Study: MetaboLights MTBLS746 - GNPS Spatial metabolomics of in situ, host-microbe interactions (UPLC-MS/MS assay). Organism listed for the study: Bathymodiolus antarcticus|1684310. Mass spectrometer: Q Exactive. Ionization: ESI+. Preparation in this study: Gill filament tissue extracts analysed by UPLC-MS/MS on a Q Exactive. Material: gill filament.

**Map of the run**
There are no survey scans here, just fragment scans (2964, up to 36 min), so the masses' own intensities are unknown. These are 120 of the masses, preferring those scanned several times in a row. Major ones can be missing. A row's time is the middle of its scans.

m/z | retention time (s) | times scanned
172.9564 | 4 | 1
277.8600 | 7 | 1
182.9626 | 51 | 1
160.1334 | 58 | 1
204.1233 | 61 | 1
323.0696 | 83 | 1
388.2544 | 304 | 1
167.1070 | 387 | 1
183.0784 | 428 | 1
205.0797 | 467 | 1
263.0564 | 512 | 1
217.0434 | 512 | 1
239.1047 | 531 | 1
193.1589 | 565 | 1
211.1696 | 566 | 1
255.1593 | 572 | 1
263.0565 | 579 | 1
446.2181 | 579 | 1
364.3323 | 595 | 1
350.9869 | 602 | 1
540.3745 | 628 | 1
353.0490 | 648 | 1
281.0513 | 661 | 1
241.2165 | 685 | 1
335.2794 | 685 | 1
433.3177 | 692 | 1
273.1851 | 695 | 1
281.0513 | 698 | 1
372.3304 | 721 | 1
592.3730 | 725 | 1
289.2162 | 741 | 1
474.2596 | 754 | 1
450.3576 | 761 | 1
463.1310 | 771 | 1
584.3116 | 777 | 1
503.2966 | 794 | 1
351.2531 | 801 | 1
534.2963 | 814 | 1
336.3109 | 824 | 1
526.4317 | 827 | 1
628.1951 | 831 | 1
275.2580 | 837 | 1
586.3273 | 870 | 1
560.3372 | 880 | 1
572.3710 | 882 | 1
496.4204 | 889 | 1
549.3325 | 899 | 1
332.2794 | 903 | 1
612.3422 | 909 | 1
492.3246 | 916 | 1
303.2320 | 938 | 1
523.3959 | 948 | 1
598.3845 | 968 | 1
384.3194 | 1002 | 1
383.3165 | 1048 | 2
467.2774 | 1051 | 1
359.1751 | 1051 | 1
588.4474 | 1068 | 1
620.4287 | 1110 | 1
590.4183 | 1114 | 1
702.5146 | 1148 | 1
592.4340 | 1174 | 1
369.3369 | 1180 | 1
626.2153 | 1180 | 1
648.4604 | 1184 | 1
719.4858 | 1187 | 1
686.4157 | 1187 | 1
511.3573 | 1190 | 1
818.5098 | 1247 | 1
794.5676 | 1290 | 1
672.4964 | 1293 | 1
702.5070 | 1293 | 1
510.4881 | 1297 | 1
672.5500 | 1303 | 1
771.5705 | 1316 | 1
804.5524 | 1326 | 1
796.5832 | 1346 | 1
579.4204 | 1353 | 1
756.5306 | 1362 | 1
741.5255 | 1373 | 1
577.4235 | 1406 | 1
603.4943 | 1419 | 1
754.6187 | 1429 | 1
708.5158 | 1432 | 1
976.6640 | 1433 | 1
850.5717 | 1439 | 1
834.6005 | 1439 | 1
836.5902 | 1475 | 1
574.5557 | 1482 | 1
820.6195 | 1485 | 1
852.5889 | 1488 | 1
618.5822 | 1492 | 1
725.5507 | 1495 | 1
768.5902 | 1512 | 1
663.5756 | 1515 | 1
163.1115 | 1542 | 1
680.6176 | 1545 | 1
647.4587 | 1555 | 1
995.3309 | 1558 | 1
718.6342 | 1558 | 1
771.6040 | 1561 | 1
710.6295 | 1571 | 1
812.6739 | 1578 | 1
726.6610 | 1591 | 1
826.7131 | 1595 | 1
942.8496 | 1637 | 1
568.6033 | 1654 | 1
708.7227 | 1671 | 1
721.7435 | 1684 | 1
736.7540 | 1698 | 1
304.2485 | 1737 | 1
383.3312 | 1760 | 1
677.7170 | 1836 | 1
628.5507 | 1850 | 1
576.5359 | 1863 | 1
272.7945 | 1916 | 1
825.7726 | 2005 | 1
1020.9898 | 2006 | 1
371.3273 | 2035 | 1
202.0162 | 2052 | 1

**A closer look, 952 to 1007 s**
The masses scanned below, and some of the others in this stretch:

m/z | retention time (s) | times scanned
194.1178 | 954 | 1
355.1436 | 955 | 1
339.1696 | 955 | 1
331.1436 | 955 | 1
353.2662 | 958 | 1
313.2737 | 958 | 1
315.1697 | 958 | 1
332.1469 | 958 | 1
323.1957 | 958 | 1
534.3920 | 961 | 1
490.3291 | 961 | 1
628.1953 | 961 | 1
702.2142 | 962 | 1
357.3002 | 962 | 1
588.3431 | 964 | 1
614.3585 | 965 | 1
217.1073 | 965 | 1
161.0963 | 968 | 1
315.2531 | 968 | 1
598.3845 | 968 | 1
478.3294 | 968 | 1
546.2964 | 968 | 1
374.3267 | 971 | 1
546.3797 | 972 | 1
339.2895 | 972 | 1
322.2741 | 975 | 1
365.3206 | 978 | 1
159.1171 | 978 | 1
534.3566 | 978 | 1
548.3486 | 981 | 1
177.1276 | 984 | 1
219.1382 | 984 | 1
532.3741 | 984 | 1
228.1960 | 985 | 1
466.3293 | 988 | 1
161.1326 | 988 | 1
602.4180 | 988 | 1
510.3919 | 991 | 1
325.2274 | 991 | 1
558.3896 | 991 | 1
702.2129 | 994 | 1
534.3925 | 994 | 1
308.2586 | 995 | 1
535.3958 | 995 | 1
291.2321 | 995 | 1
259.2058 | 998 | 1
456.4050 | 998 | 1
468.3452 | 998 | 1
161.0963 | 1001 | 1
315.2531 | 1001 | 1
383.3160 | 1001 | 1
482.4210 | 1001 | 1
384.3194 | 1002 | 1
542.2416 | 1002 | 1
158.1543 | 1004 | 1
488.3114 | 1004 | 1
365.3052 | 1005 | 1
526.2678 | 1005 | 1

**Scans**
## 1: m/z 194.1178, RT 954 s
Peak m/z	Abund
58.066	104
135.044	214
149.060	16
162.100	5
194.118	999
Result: Likely formula C11H15NO2 ([M+H]+, ion C11H16NO2+).
Annotated peaks:
- 58.066 C3H8N+
- 135.044 C8H7O2+
- 149.060 C9H9O2+
- 194.118 precursor
Structure candidates for C11H15NO2 [M+H]+, most likely first:
- 1,3-Benzodioxolylbutanamine, CCC(N)Cc1ccc2c(c1)OCO2 (27%)
- 3-[[ethyl(methyl)amino]methyl]benzoic acid, CCN(C)Cc1cccc(C(=O)O)c1 (5%)
- something else (68%)

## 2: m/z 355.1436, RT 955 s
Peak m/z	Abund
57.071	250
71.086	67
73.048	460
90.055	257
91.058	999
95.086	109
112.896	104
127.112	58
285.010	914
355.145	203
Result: Likely siloxane background ion.

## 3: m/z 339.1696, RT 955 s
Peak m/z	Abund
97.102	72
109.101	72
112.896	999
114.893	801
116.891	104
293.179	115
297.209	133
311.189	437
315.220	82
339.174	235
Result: By mass alone: 109.101 C8H13+, 97.102 C7H13+. Formula: undetermined. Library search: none.

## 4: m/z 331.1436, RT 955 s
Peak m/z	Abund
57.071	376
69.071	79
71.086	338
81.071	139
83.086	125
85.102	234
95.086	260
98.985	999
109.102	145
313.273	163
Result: By mass alone: 109.102 C8H13+, 95.086 C7H11+, 85.102 C6H13+, 83.086 C6H11+, 81.071 C6H9+, 71.086 C5H11+, 69.071 C5H9+. Formula: undetermined. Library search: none.

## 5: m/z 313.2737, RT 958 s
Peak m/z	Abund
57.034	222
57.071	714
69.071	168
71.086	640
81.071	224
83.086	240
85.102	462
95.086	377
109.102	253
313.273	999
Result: Lipid MG 16:0 (C19H38O4, [M+H-H2O]+); chains and positions are not fixed.
Annotated peaks:
- 57.034 C3H5O+
- 57.071 C4H9+
- 69.071 C5H9+
- 71.086 C5H11+
- 81.071 C6H9+
- 83.086 C6H11+
- 85.102 C6H13+
- 95.086 C7H11+
- 109.102 C8H13+
- 313.273 precursor

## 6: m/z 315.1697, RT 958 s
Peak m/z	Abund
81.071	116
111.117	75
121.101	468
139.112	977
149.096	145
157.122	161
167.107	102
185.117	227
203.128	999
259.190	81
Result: By mass alone: 157.122 C9H17O2+, 149.096 C10H13O+, 139.112 C9H15O+, 121.101 C9H13+, 111.117 C8H15+, 81.071 C6H9+. Candidate ion formulas, none certain: C14H29NaO4P+ 0.15. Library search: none.

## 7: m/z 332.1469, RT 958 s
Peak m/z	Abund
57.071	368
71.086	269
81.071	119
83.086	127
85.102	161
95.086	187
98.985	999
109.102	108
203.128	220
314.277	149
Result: By mass alone: 109.102 C8H13+, 95.086 C7H11+, 85.102 C6H13+, 83.086 C6H11+, 81.071 C6H9+, 71.086 C5H11+. Formula: undetermined. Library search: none.

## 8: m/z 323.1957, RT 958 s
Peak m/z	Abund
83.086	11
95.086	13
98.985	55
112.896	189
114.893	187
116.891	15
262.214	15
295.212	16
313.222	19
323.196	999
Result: By mass alone: 95.086 C7H11+, 83.086 C6H11+. Formula: undetermined. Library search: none.

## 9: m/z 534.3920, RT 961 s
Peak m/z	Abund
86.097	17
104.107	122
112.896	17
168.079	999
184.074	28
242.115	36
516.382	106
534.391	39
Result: Composition C28H57NO6P+; not identified further. Class: Glycerophospholipids.
Annotated peaks:
- 104.107 C5H14NO+
- 168.079 C5H15NO3P+
- 516.382 C28H55NO5P+
- 534.391 precursor

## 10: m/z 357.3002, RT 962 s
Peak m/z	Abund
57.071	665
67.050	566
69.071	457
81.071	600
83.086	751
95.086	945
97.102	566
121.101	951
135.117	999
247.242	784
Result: Lipid MG 18:1 (C21H40O4, [M+H]+); chains and positions are not fixed.
Annotated peaks:
- 57.071 C4H9+
- 69.071 C5H9+
- 81.071 C6H9+
- 83.086 C6H11+
- 95.086 C7H11+
- 97.102 C7H13+
- 121.101 C9H13+
- 135.117 C10H15+
- 247.242 C18H31+

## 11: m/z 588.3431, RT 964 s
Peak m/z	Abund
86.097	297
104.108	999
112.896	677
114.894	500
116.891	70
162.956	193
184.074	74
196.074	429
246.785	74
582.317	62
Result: By mass alone: 104.108 C5H14NO+, 86.097 C5H12N+. Commonly read as 104.108 (choline), though other structures fit. Formula: undetermined. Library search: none.

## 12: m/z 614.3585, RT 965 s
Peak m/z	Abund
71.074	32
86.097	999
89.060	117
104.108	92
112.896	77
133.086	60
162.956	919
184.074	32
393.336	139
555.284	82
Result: Tentatively the lipid LPC 22:2 or its isomer PC O-22:2 (C30H58NO7P, [M+K]+).
Annotated peaks:
- 86.097 C5H12N+
- 104.108 C5H14NO+
- 162.956 C2H5KO4P+

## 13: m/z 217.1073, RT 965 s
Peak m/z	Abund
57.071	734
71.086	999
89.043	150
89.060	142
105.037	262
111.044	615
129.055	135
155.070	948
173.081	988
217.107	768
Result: Likely formula C10H16O5 ([M+H]+, ion C10H17O5+).
Annotated peaks:
- 57.071 C4H9+
- 71.086 C5H11+
- 89.060 C4H9O2+
- 111.044 C6H7O2+
- 129.055 C6H9O3+
- 155.070 C8H11O3+
- 173.081 C8H13O4+
- 217.107 precursor

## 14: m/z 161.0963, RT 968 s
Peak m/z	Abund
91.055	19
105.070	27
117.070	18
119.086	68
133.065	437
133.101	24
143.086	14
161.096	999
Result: Composition C11H13O+; not identified further.
Annotated peaks:
- 91.055 C7H7+
- 105.070 C8H9+
- 117.070 C9H9+
- 119.086 C9H11+
- 133.065 C9H9O+
- 133.101 C10H13+
- 161.096 precursor

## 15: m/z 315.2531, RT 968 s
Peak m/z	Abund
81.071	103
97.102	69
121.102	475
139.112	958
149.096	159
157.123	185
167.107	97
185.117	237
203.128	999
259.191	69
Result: Dibutyl sebacate, C18H34O4, [M+H]+, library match (level 2). SMILES CCCCOC(=O)CCCCCCCCC(=O)OCCCC. (Lipids and lipid-like molecules > Fatty Acyls).
Annotated peaks:
- 81.071 C6H9+
- 97.102 C7H13+
- 121.102 C9H13+
- 139.112 C9H15O+
- 149.096 C10H13O+
- 157.123 C9H17O2+ from *CCCCC(=O)OCCCC
- 167.107 C10H15O2+
- 185.117 C10H17O3+
- 203.128 C10H19O4+
- 259.191 C14H27O4+ from *OC(=O)CCCCCCCCC(=O)OCCCC

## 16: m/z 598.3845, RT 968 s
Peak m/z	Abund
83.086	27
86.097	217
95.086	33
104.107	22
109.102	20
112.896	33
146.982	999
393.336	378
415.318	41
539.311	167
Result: Appears at about the same time as scan 12, and together they fit one molecule, C30H58NO7P, as [M+K]+ there and [M+Na]+ here. So this ion is probably C30H58NNaO7P+.
Annotated peaks:
- 86.097 C5H12N+
- 146.982 C2H5NaO4P+
- 393.336 C23H46NaO3+
- 539.311 C27H49NaO7P+

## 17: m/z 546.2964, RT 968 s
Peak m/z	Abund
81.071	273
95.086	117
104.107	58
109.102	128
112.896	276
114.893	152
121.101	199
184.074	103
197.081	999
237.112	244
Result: By mass alone: 121.101 C9H13+, 109.102 C8H13+, 104.107 C5H14NO+, 95.086 C7H11+, 81.071 C6H9+. Candidate ion formulas, none certain: C32H40N3O5+ 0.24. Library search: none.

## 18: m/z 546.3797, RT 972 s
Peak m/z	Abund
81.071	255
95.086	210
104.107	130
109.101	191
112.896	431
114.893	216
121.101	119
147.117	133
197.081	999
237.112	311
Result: Tentative composition C32H52NO6+.
Annotated peaks:
- 81.071 C6H9+
- 95.086 C7H11+
- 104.107 C5H14NO+
- 109.101 C8H13+
- 121.101 C9H13+
- 147.117 C11H15+
- 197.081 C10H13O4+
- 237.112 C13H17O4+

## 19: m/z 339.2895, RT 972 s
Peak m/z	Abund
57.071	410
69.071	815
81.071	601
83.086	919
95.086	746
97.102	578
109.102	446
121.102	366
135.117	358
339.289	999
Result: Composition C21H39O3+; not identified further. Class: Glycerolipids.
Annotated peaks:
- 57.071 C4H9+
- 69.071 C5H9+
- 81.071 C6H9+
- 83.086 C6H11+
- 95.086 C7H11+
- 97.102 C7H13+
- 109.102 C8H13+
- 121.102 C9H13+
- 135.117 C10H15+
- 339.289 precursor

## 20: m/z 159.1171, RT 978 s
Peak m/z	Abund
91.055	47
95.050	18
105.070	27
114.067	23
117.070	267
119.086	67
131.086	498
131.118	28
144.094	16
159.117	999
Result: Composition C12H15+; not identified further.
Annotated peaks:
- 91.055 C7H7+
- 105.070 C8H9+
- 117.070 C9H9+
- 119.086 C9H11+
- 131.086 C10H11+
- 159.117 precursor

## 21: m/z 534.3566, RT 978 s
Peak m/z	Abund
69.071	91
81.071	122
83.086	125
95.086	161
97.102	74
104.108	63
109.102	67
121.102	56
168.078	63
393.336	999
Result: [M+H]+ of LPE 22:2, C27H52NO7P (rule-based lipid annotation).
Annotated peaks:
- 69.071 C5H9+
- 81.071 C6H9+
- 83.086 C6H11+
- 95.086 C7H11+
- 97.102 C7H13+
- 109.102 C8H13+
- 121.102 C9H13+
- 168.078 C5H15NO3P+

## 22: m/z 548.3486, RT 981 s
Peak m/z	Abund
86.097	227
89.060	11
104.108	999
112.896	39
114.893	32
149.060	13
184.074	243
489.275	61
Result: By mass alone: 104.108 C5H14NO+, 86.097 C5H12N+. Commonly read as 104.108 (choline), though other structures fit. Candidate ion formulas, none certain: C33H46N3O4+ 0.45. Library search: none.

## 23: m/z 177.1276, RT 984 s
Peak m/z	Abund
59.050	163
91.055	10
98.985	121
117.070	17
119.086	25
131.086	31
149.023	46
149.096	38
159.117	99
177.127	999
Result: Composition C12H17O+; not identified further.
Annotated peaks:
- 59.050 C3H7O+
- 91.055 C7H7+
- 117.070 C9H9+
- 119.086 C9H11+
- 131.086 C10H11+
- 149.096 C10H13O+
- 159.117 C12H15+
- 177.127 precursor

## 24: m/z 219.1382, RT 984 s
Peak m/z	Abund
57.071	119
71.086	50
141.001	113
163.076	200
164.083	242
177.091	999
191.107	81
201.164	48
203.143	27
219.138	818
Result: Composition C14H19O2+; not identified further.
Annotated peaks:
- 57.071 C4H9+
- 71.086 C5H11+
- 163.076 C10H11O2+
- 164.083 C10H12O2+•
- 177.091 C11H13O2+
- 191.107 C12H15O2+
- 219.138 precursor
Structure candidates for C14H18O2 [M+H]+, most likely first:
- 2,2,7,7-tetramethyl-3,6-dihydrofuro[3,2-g][1]benzofuran, CC1(C)Cc2ccc3c(c2O1)OC(C)(C)C3 (12%)
- 2,2-dimethyl-7-(2-methylprop-2-enoxy)-3H-1-benzofuran, C=C(C)COc1cccc2c1OC(C)(C)C2 (12%)
- something else (76%)

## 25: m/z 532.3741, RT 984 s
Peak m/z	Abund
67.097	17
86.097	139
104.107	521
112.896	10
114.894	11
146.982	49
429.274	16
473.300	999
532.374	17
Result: Likely the lipid LPC O-18:0 (C26H56NO6P, [M+Na]+).
Annotated peaks:
- 86.097 C5H12N+
- 104.107 C5H14NO+
- 146.982 C2H5NaO4P+
- 473.300 C23H47NaO6P+
- 532.374 precursor

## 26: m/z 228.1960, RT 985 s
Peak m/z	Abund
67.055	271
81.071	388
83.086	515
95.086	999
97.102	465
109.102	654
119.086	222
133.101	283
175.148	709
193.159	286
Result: Composition C13H26NO2+; not identified further. Class: Fatty Acyls.
Annotated peaks:
- 67.055 C5H7+
- 81.071 C6H9+
- 83.086 C6H11+
- 95.086 C7H11+
- 97.102 C7H13+
- 109.102 C8H13+
- 119.086 C9H11+
- 133.101 C10H13+
- 175.148 C13H19+
- 193.159 C13H21O+

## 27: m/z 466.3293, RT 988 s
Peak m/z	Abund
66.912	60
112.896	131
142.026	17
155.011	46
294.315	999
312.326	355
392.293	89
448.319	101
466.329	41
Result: Composition C23H49NO6P+; not identified further.

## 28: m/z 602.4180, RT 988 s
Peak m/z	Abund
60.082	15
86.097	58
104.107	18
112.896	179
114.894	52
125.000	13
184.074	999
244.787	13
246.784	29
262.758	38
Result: Composition C32H61NO7P+; not identified further. Class: Glycerophospholipids.
Annotated peaks:
- 86.097 C5H12N+
- 184.074 C5H15NO4P+

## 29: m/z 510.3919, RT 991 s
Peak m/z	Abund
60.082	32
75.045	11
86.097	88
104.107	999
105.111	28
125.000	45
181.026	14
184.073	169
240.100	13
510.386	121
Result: LPC O-18:0, C26H56NO6P, [M+H]+ (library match). Belongs to ether lysophosphatidylcholine.
Annotated peaks:
- 60.082 C3H10N+
- 75.045 C3H7O2+
- 86.097 C5H12N+
- 104.107 C5H14NO+
- 125.000 C2H6O4P+
- 184.073 C5H15NO4P+

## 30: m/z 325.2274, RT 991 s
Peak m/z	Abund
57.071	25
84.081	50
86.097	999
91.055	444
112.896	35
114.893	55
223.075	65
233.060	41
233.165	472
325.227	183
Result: Composition C21H29N2O+; not identified further. Class: Carboxylic acids and derivatives.
Annotated peaks:
- 84.081 C5H10N+
- 86.097 C5H12N+
- 91.055 C7H7+
- 233.165 C14H21N2O+
- 325.227 precursor

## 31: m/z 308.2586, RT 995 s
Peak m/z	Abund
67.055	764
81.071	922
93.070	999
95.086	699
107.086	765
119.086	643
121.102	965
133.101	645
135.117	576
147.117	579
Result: Composition C19H34NO2+; not identified further.
Annotated peaks:
- 67.055 C5H7+
- 81.071 C6H9+
- 93.070 C7H9+
- 95.086 C7H11+
- 107.086 C8H11+
- 119.086 C9H11+
- 121.102 C9H13+
- 133.101 C10H13+
- 135.117 C10H15+
- 147.117 C11H15+

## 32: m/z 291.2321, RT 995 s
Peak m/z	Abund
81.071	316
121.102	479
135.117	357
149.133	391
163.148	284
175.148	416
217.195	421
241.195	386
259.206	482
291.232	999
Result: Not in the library, but it fragments like FA 20:4 methyl ester offset by -28.0313 = -C2H4. Likely C19H30O2, observed as [M+H]+. Likely change: C2H4 fewer (chain two carbons shorter). Treat the relationship as a lead only.
Annotated peaks:
- 81.071 C6H9+
- 121.102 C9H13+
- 135.117 C10H15+
- 149.133 C11H17+
- 163.148 C12H19+
- 175.148 C13H19+
- 217.195 C16H25+
- 241.195 C18H25+
- 259.206 C18H27O+
- 291.232 precursor

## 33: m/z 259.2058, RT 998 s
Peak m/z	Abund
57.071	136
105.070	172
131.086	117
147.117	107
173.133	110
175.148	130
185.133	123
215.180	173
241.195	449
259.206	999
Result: Composition C18H27O+; not identified further. Class: Fatty Acyls.
Annotated peaks:
- 57.071 C4H9+
- 105.070 C8H9+
- 131.086 C10H11+
- 147.117 C11H15+
- 173.133 C13H17+
- 175.148 C13H19+
- 185.133 C14H17+
- 215.180 C16H23+
- 241.195 C18H25+
- 259.206 precursor

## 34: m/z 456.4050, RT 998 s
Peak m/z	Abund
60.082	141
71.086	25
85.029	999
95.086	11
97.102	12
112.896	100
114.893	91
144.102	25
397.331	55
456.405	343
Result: Lipid: CAR 20:0 (C27H53NO4, [M+H]+).
Annotated peaks:
- 60.082 C3H10N+
- 85.029 C4H5O2+
- 456.405 precursor

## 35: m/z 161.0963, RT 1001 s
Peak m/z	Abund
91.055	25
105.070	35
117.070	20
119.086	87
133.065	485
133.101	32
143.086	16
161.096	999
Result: Composition C11H13O+; not identified further.
Annotated peaks:
- 91.055 C7H7+
- 105.070 C8H9+
- 117.070 C9H9+
- 119.086 C9H11+
- 133.065 C9H9O+
- 133.101 C10H13+
- 161.096 precursor

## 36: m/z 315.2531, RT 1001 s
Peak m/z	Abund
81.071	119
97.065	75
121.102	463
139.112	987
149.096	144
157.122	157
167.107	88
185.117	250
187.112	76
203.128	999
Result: Level 2: Dibutyl sebacate | C18H34O4 | [M+H]+ | CCCCOC(=O)CCCCCCCCC(=O)OCCCC. (Fatty Acyls).
Annotated peaks:
- 81.071 C6H9+
- 97.065 C6H9O+
- 121.102 C9H13+
- 139.112 C9H15O+
- 149.096 C10H13O+
- 157.122 C9H17O2+ from *CCCCC(=O)OCCCC
- 167.107 C10H15O2+
- 185.117 C10H17O3+
- 203.128 C10H19O4+

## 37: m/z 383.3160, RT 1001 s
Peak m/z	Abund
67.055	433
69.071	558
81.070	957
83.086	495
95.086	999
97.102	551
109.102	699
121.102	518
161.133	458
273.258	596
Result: Tentatively the lipid MG 20:2 (C23H42O4, [M+H]+).
Annotated peaks:
- 67.055 C5H7+
- 69.071 C5H9+
- 81.070 C6H9+
- 83.086 C6H11+
- 95.086 C7H11+
- 97.102 C7H13+
- 109.102 C8H13+
- 121.102 C9H13+
- 161.133 C12H17+
- 273.258 C20H33+

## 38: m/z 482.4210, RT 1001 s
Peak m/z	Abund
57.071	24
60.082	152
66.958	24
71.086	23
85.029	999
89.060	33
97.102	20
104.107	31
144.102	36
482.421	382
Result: [M+H]+ of CAR 22:1, C29H55NO4 (rule-based lipid annotation).
Annotated peaks:
- 60.082 C3H10N+
- 85.029 C4H5O2+
- 482.421 precursor

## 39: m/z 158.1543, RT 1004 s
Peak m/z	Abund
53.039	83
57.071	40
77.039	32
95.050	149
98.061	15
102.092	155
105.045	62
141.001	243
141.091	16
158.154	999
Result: Likely formula C9H19NO ([M+H]+, ion C9H20NO+).

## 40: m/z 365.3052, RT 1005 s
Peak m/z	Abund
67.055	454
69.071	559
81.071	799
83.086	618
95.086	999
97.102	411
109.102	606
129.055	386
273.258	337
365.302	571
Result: Comes out with scan 37, and together they fit one molecule, C23H42O4, as [M+H]+ there and [M+H-H2O]+ here. So this ion is probably C23H41O3+.
Annotated peaks:
- 67.055 C5H7+
- 69.071 C5H9+
- 81.071 C6H9+
- 83.086 C6H11+
- 95.086 C7H11+
- 97.102 C7H13+
- 109.102 C8H13+

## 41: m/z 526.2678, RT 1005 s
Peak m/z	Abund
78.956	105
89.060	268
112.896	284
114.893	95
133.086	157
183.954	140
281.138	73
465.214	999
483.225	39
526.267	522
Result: Composition C23H47KNNaO6P+; not identified further. Another ion of the same compound would help confirm this.

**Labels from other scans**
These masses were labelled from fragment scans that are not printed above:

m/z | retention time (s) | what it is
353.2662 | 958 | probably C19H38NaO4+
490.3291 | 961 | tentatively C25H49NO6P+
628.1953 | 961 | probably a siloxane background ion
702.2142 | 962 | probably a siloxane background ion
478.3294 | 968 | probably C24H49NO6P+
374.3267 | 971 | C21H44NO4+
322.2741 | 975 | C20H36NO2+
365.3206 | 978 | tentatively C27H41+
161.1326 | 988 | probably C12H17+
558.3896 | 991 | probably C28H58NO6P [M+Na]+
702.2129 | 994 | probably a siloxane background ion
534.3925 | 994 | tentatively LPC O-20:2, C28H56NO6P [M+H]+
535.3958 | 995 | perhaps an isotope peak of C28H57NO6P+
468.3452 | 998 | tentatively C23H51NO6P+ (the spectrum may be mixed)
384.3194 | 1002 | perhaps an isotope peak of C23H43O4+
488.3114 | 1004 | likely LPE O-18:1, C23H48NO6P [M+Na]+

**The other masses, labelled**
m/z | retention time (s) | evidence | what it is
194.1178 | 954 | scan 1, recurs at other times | probably C11H15NO2 [M+H]+ (perhaps background, or a peak's tail)
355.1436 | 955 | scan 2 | probably a siloxane background ion
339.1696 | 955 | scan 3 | not assigned
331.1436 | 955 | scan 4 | not assigned
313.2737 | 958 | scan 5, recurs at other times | MG 16:0, C19H38O4 [M+H-H2O]+ (perhaps background, or a peak's tail)
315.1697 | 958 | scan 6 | not assigned
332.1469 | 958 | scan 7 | not assigned
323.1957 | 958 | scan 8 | not assigned
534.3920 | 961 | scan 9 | C28H57NO6P+
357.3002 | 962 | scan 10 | MG 18:1, C21H40O4 [M+H]+
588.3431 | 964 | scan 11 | not assigned
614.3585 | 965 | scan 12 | tentatively LPC 22:2 or its isomer PC O-22:2, C30H58NO7P [M+K]+
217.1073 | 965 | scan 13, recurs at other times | probably C10H16O5 [M+H]+ (perhaps background, or a peak's tail)
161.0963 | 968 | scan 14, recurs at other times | C11H13O+ (perhaps background, or a peak's tail)
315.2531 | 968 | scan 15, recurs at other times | putatively Dibutyl sebacate, C18H34O4 [M+H]+, usually a lab contaminant (perhaps background, or a peak's tail)
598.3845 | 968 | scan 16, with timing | probably [M+Na]+ of the molecule that gives 614.3585 (tentatively LPC 22:2 or its isomer PC O-22:2)
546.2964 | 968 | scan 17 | not assigned
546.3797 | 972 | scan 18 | tentatively C32H52NO6+
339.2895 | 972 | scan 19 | C21H39O3+
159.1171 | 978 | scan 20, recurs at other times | C12H15+ (perhaps background, or a peak's tail)
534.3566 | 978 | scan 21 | LPE 22:2, C27H52NO7P [M+H]+
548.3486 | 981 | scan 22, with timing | probably [M+K]+ of the molecule that gives 532.3741 (likely LPC O-18:0)
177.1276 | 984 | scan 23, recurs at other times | C12H17O+ (perhaps background, or a peak's tail)
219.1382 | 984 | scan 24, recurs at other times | C14H19O2+ (perhaps background, or a peak's tail)
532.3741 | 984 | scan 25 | likely LPC O-18:0, C26H56NO6P [M+Na]+
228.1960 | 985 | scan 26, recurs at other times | C13H26NO2+ (perhaps background, or a peak's tail)
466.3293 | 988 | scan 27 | probably C23H49NO6P+
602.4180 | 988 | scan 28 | C32H61NO7P+
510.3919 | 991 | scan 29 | putatively LPC O-18:0, C26H56NO6P [M+H]+
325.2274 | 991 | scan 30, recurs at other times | C21H29N2O+ (perhaps background, or a peak's tail)
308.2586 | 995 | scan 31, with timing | probably [M+NH4]+ of the molecule that gives 291.2321 (C19H30O2)
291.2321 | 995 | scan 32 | probably C19H30O2 [M+H]+
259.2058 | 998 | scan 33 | C18H27O+
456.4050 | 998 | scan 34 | CAR 20:0, C27H53NO4 [M+H]+
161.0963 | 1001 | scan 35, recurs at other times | C11H13O+ (perhaps background, or a peak's tail)
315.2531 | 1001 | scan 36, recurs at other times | putatively Dibutyl sebacate, C18H34O4 [M+H]+, usually a lab contaminant (perhaps background, or a peak's tail)
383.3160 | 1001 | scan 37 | tentatively MG 20:2, C23H42O4 [M+H]+
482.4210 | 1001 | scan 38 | CAR 22:1, C29H55NO4 [M+H]+
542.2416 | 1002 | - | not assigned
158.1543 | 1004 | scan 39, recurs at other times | probably C9H19NO [M+H]+ (perhaps background, or a peak's tail)
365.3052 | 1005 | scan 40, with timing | probably [M+H-H2O]+ of the molecule that gives 383.3160 (tentatively MG 20:2)
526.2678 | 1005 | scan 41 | probably C23H47KNNaO6P+

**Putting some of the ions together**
- At 965 s, 2 masses probably come from one molecule, tentatively LPC 22:2 or its isomer PC O-22:2 (C30H58NO7P): 614.3585 [M+K]+ and 598.3845 [M+Na]+.
- At 984 s, 2 masses probably come from one molecule, likely LPC O-18:0 (C26H56NO6P): 532.3741 [M+Na]+ and 548.3486 [M+K]+.
- At 995 s, 2 masses probably come from one molecule, C19H30O2: 291.2321 [M+H]+ and 308.2586 [M+NH4]+.
- At 1001 s, 2 masses probably come from one molecule, tentatively MG 20:2 (C23H42O4): 383.3160 [M+H]+ and 365.3052 [M+H-H2O]+.